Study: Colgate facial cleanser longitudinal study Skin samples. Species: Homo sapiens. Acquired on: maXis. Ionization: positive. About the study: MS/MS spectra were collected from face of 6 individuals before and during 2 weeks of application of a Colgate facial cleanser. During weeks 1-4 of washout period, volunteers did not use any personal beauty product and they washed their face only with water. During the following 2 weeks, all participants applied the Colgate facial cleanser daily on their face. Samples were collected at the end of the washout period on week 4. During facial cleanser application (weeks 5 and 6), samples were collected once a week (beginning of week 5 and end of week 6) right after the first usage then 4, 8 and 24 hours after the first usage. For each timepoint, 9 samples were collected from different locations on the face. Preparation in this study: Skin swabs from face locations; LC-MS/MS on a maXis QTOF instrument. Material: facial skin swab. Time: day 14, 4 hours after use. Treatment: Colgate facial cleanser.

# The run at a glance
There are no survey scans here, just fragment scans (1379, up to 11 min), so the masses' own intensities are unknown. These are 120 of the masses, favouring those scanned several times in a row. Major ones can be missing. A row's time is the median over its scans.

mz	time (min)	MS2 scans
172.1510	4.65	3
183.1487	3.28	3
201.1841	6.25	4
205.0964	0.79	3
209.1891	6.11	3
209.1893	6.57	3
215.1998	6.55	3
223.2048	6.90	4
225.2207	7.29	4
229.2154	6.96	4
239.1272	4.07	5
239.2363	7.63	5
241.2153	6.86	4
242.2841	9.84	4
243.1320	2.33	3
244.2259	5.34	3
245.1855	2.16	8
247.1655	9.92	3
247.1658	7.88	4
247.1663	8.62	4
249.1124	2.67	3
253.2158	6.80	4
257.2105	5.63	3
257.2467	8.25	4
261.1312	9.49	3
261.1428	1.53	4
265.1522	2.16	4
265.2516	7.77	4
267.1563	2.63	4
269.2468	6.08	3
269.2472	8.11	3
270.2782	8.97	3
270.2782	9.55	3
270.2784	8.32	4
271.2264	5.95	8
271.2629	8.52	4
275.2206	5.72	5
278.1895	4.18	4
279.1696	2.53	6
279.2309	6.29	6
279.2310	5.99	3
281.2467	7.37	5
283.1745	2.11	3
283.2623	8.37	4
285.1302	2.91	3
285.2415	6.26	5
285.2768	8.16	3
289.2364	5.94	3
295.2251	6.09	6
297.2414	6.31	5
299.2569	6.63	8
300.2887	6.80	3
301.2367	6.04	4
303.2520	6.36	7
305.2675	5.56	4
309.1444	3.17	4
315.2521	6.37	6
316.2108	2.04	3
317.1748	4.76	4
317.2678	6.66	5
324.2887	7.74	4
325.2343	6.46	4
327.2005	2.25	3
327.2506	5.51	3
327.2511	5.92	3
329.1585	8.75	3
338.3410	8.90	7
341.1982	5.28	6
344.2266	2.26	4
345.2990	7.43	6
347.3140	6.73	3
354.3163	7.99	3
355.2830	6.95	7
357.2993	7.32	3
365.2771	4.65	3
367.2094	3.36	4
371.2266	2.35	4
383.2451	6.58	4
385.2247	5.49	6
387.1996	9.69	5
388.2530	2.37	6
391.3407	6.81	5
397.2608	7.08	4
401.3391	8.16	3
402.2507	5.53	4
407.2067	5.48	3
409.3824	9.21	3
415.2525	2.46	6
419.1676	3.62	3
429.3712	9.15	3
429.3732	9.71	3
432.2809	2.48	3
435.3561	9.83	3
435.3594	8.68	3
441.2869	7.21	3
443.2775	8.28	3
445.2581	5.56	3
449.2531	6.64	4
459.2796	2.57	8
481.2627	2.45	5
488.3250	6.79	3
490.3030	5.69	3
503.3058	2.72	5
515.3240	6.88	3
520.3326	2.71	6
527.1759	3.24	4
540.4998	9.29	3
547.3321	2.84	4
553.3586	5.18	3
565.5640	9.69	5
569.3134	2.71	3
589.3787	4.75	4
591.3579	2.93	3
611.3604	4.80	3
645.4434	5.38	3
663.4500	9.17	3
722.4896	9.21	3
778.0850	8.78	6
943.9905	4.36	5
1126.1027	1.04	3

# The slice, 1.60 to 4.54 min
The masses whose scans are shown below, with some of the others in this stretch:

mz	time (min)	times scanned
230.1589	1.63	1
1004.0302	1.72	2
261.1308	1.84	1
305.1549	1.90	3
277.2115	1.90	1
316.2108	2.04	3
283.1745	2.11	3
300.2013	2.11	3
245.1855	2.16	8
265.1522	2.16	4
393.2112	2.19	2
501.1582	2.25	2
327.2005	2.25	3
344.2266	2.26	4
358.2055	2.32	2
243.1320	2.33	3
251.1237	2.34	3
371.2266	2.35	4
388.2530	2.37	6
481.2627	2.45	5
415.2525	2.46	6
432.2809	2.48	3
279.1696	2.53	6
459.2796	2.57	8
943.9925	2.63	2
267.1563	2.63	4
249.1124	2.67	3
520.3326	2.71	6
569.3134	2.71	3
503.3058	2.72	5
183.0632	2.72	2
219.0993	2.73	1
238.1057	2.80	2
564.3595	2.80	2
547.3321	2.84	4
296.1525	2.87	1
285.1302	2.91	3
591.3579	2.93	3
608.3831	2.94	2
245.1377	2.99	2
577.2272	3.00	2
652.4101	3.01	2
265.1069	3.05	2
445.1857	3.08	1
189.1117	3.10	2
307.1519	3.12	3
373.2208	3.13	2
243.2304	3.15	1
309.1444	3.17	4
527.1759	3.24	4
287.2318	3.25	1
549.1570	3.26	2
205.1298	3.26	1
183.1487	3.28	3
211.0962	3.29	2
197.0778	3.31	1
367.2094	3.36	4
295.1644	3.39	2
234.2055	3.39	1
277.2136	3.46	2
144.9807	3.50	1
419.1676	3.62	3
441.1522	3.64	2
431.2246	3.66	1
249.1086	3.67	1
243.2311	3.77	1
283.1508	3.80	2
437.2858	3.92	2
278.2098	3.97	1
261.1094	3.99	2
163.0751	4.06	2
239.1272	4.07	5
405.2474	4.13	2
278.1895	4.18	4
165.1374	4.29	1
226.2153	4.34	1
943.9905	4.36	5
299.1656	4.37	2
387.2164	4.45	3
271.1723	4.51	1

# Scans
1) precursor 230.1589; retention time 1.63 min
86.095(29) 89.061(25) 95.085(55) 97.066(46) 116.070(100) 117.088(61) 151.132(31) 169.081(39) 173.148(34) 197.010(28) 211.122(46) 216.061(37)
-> Fragments with one fitting formula: 97.066 C6H9O+.

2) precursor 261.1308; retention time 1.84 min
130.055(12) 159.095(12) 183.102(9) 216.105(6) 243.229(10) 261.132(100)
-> Ion formula probably C10H22NaO6+. Another ion of the same compound would help confirm this.

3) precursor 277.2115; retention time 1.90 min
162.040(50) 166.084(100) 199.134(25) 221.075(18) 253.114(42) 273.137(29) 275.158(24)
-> Ion formula probably C16H30NaO2+. Another ion of the same compound would help confirm this. Some main peaks are unassigned, so the spectrum may be mixed.

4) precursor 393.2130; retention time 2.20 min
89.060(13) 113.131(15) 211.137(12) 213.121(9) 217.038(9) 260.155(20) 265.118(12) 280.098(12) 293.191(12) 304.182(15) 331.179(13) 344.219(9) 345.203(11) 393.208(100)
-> Fragments with one fitting formula: 113.131 C8H17+, 89.060 C4H9O2+. Often a marker: 89.060 (polyethylene glycol unit); isomers are possible.

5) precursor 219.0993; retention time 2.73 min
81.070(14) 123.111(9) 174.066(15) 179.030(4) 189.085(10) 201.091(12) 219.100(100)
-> Ion formula probably C13H15O3+. This scan alone may not settle the call.
Peaks: m/z 219.100 precursor; m/z 201.091 C13H13O2+ (H2O lost); m/z 81.070 C6H9+ (C7H6O3 lost)
Ranked candidates for C13H16O4 [M+H-H2O]+: COc1cc(C2OCC3COCC32)ccc1O, p=0.17; COc1cc(C23COCC2COC3)ccc1O, p=0.05; CC(=O)c1ccc2c(c1)C(O)C(C(C)(C)O)O2, p=0.05; none of these, p=0.73

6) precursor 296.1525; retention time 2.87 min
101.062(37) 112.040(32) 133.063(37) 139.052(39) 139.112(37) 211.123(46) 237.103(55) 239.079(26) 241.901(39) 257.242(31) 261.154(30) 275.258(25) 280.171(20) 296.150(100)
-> Fragments with one fitting formula: 139.112 C9H15O+.

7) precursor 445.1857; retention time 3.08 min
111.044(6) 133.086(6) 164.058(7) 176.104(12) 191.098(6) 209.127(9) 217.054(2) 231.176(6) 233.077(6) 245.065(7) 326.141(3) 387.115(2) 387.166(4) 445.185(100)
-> Ion formula probably C22H30NaO8+. This scan alone may not settle the call.
Peaks: m/z 445.185 precursor; m/z 233.077 C11H14NaO4+; m/z 231.176 C16H23O+; m/z 133.086 C6H13O3+; m/z 111.044 C6H7O2+

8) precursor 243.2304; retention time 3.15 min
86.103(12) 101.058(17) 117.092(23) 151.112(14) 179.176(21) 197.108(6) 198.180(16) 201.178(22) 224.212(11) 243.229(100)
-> Unknown.

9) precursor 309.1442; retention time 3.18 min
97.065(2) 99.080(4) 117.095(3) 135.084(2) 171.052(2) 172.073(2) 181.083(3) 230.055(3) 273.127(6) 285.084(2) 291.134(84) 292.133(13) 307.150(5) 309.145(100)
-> Ion C15H21N2O5+, likely [M+H]+ of C15H20N2O5; structure open.
Peaks: m/z 309.145 precursor; m/z 291.134 C15H19N2O4+ (H2O lost); m/z 99.080 C6H11O+

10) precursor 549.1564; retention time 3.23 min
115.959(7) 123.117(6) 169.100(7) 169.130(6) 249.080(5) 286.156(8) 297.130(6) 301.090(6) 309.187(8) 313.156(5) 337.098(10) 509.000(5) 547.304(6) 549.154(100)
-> Ion formula probably C24H30NaO13+. This scan alone may not settle the call.

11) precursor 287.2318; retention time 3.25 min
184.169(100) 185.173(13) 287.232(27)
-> [M+H]+ of C15H30N2O3, probably carboxymethyl-dimethyl-[3-(octanoylamino)propyl]azanium, CCCCCCCC(=O)NCCC[N+](C)(C)CC(=O)[O-].
Peaks: m/z 287.232 precursor; m/z 184.169 C11H22NO+ (piece *CCCNC(=O)CCCCCCC)
Ranked candidates for C15H30N2O3 [M+H]+: carboxymethyl-dimethyl-[3-(octanoylamino)propyl]azanium, CCCCCCCC(=O)NCCC[N+](C)(C)CC(=O)[O-], p=0.81; none of these, p=0.19

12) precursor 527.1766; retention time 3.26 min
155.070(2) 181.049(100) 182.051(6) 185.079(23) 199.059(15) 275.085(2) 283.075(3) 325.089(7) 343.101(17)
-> [M+H]+ of C24H30O13; a weak lead is COc1cc(C(=O)OCC2OC(Oc3cc(OC)c(OC)c(OC)c3)C(O)C(O)C2O)cc(OC)c1O or something close to it. Class: Tannins.
Peaks: m/z 343.101 C15H19O9+ (C9H12O4 lost); m/z 325.089 C15H17O8+; m/z 199.059 C9H11O5+; m/z 181.049 C9H9O4+
Ranked candidates for C24H30O13 [M+H]+: COc1cc(C(=O)OCC2OC(Oc3cc(OC)c(OC)c(OC)c3)C(O)C(O)C2O)cc(OC)c1O, p=0.12; COc1cc(OC)c(OC2OC(COC(=O)c3cc(OC)c(O)c(OC)c3)C(O)C(O)C2O)c(OC)c1 (in silico), p=0.04; none of these, p=0.84

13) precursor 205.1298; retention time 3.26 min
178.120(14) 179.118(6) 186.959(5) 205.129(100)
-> Ion formula probably C10H18N2NaO+. This scan alone may not settle the call.
Peaks: m/z 205.129 precursor; m/z 178.120 C9H17NNaO+ (HCN lost)

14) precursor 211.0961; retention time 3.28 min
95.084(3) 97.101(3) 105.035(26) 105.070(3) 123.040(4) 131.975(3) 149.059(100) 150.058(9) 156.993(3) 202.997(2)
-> [M+H]+ of C11H14O4, probably 2-(2-Hydroxyethoxy)ethyl benzoate, O=C(OCCOCCO)c1ccccc1. This scan alone may not settle the call.
Peaks: m/z 149.059 C9H9O2+ (piece *CCOC(=O)c1ccccc1)
Ranked candidates for C11H14O4 [M+H]+: 2-(2-Hydroxyethoxy)ethyl benzoate, O=C(OCCOCCO)c1ccccc1, p=0.77; none of these, p=0.23

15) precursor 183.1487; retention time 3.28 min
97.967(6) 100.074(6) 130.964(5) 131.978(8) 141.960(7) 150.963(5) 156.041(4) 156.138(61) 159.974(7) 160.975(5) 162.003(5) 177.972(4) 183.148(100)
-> Ion C10H19N2O+, likely [M+H]+ of C10H18N2O; structure open.
Peaks: m/z 183.148 precursor; m/z 156.138 C9H18NO+ (HCN lost); m/z 100.074 C5H10NO+ (C5H9N lost)

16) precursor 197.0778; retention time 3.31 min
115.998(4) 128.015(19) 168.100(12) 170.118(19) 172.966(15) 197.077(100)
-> Ion formula probably C8H14NaO4+. This scan alone may not settle the call.

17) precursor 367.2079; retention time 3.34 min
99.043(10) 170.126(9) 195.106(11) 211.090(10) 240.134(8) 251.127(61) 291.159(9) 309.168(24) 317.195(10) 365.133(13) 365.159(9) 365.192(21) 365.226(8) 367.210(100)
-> Ion formula probably C18H32NaO6+. This scan alone may not settle the call.

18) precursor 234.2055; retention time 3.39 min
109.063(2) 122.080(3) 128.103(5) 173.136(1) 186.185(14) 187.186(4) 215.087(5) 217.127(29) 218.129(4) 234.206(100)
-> The ion is C12H28NO3+. This scan alone may not settle the call.

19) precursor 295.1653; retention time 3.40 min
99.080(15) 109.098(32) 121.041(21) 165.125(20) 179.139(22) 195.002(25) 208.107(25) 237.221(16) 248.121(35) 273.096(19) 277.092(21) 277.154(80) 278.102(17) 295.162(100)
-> Ion formula probably C15H23N2O4+. This scan alone may not settle the call.

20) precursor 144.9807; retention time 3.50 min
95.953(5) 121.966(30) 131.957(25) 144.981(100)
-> Reads as iron adduct ion (FeC3H7NO2+). This scan alone may not settle the call.

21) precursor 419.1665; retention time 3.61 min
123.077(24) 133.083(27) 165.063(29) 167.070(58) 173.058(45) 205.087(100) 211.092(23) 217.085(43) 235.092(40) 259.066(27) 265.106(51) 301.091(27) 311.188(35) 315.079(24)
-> Unknown.

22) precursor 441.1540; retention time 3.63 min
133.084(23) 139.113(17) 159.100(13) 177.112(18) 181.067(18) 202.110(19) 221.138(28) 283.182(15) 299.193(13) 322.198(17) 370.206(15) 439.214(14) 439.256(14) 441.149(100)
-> Ion formula probably C22H26NaO8+. This scan alone may not settle the call.

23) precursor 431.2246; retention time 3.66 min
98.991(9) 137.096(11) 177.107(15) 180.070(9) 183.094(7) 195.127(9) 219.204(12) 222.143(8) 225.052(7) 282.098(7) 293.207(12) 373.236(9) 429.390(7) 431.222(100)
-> The ion is C19H36NaO9+. Another ion of the same compound would help confirm this.

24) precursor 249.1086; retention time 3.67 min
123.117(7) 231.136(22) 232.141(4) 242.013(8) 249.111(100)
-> The ion is C12H18NaO4+. This scan alone may not settle the call.

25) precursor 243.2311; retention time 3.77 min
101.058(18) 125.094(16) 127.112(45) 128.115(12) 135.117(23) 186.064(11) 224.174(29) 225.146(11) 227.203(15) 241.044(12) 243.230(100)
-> Ion formula probably C15H31O2+.

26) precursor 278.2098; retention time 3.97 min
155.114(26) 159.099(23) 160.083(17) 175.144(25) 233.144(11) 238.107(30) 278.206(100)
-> Ion formula probably C15H29NNaO2+. Another ion of the same compound would help confirm this.

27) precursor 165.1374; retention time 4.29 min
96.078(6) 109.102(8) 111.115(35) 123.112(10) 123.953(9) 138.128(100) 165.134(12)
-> Ion C10H17N2+, likely [M+H]+ of C10H16N2; structure open.
Peaks: m/z 138.128 C9H16N+ (HCN lost); m/z 111.115 C8H15+ (C2H2N2 lost); m/z 109.102 C8H13+ (C2H4N2 lost)
Ranked candidates for C10H16N2 [M+H]+: 2,5-diisocyano-2,4-dimethylhexane, [C-]#[N+]C(C)C(C)CC(C)(C)[N+]#[C-], p=0.08; 2,5-diisocyano-2,5-dimethylhexane, [C-]#[N+]C(C)(C)CCC(C)(C)[N+]#[C-], p=0.05; none of these, p=0.87

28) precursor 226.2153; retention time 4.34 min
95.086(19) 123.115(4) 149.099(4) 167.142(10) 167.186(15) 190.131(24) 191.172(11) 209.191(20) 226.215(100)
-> Ion formula probably C14H28NO+.

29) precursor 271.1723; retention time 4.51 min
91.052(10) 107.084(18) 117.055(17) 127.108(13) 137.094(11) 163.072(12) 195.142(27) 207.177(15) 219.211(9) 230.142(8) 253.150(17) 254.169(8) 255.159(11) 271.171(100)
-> Ion formula probably C15H27O2S+. Another ion of the same compound would help confirm this.

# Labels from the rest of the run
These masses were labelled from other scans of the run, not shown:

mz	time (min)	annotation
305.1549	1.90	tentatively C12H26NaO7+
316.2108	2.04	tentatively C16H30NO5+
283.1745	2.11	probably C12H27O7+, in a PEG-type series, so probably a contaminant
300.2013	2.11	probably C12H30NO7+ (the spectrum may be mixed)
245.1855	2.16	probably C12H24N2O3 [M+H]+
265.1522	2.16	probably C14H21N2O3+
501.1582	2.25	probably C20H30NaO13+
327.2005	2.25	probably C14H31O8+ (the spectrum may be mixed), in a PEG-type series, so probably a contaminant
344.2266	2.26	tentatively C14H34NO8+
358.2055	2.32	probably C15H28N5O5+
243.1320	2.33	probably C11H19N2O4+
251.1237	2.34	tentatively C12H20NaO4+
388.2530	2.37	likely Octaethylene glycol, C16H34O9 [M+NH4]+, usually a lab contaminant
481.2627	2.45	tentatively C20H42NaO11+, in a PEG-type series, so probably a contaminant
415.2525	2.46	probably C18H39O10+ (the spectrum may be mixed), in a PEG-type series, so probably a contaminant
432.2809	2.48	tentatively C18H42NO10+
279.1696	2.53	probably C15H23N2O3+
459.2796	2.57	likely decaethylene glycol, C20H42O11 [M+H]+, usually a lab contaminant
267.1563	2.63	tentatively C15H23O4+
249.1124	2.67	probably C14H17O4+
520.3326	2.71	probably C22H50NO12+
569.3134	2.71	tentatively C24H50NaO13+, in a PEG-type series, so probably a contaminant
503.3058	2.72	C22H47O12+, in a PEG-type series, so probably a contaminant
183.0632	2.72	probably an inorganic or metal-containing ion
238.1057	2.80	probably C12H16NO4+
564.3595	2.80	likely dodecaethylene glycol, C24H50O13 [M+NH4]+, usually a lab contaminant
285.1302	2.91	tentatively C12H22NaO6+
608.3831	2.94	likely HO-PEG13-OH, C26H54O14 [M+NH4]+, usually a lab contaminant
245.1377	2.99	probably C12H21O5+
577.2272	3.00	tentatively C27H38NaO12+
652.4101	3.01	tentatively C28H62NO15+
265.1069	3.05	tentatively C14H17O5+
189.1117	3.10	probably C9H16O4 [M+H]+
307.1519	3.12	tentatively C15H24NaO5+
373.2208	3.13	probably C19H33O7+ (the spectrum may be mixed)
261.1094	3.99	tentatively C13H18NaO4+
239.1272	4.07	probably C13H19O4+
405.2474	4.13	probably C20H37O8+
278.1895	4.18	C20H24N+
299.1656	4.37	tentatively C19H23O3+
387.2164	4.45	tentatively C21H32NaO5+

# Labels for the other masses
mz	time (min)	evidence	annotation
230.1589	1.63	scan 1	unknown
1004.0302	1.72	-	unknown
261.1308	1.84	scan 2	tentatively C10H22NaO6+
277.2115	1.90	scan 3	tentatively C16H30NaO2+ (the spectrum may be mixed)
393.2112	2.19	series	probably an ethoxylated polymer, one of a series with steps of C2H4O
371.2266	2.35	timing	probably [M+H]+ of the molecule that gives 388.2530 (likely Octaethylene glycol), usually a lab contaminant
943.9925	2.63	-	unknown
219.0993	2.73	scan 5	tentatively C13H15O3+
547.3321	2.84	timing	probably [M+H]+ of the molecule that gives 564.3595 (likely dodecaethylene glycol), usually a lab contaminant
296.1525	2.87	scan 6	unknown
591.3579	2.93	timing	probably [M+H]+ of the molecule that gives 608.3831 (likely HO-PEG13-OH), usually a lab contaminant
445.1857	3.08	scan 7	tentatively C22H30NaO8+
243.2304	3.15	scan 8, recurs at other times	unknown (perhaps background, or a peak's tail)
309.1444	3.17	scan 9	probably C15H20N2O5 [M+H]+
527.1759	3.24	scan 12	tentatively COc1cc(C(=O)OCC2OC(Oc3cc(OC)c(OC)c(OC)c3)C(O)C(O)C2O)cc(OC)c1O or an isomer, C24H30O13 [M+H]+
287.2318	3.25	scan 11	likely carboxymethyl-dimethyl-[3-(octanoylamino)propyl]azanium, C15H30N2O3 [M+H]+, usually a lab contaminant
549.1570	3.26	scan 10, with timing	probably [M+Na]+ of the molecule that gives 527.1759 (C24H30O13)
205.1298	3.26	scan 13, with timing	probably [M+Na]+ of the molecule that gives 183.1487 (C10H18N2O)
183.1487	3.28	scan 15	probably C10H18N2O [M+H]+
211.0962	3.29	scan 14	likely 2-(2-Hydroxyethoxy)ethyl benzoate, C11H14O4 [M+H]+, usually a lab contaminant
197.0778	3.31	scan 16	tentatively C8H14NaO4+
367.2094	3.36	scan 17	tentatively C18H32NaO6+
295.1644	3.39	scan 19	tentatively C15H23N2O4+
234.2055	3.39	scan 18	probably C12H28NO3+
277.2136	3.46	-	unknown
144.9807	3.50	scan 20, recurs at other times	probably an iron adduct ion (perhaps background, or a peak's tail)
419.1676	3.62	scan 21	unknown
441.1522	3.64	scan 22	tentatively C22H26NaO8+
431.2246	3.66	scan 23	probably C19H36NaO9+
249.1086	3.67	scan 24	probably C12H18NaO4+
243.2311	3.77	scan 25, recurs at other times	tentatively C15H31O2+ (perhaps background, or a peak's tail)
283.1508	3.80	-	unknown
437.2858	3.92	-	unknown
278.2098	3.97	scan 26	tentatively C15H29NNaO2+
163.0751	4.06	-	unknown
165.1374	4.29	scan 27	probably C10H16N2 [M+H]+
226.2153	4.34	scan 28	tentatively C14H28NO+
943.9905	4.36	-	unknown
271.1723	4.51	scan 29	tentatively C15H27O2S+

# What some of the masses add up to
- At 2.37 min, 2 masses probably come from one molecule, likely Octaethylene glycol (C16H34O9), usually a lab contaminant: 388.2530 [M+NH4]+ and 371.2266 [M+H]+.
- At 2.80 min, 2 masses probably come from one molecule, likely dodecaethylene glycol (C24H50O13), usually a lab contaminant: 564.3595 [M+NH4]+ and 547.3321 [M+H]+.
- At 2.94 min, 2 masses probably come from one molecule, likely HO-PEG13-OH (C26H54O14), usually a lab contaminant: 608.3831 [M+NH4]+ and 591.3579 [M+H]+.
- At 3.24 min, 2 masses probably come from one molecule, tentatively COc1cc(C(=O)OCC2OC(Oc3cc(OC)c(OC)c(OC)c3)C(O)C(O)C2O)cc(OC)c1O or an isomer (C24H30O13): 527.1759 [M+H]+ and 549.1570 [M+Na]+.
- At 3.28 min, 2 masses probably come from one molecule, C10H18N2O: 183.1487 [M+H]+ and 205.1298 [M+Na]+.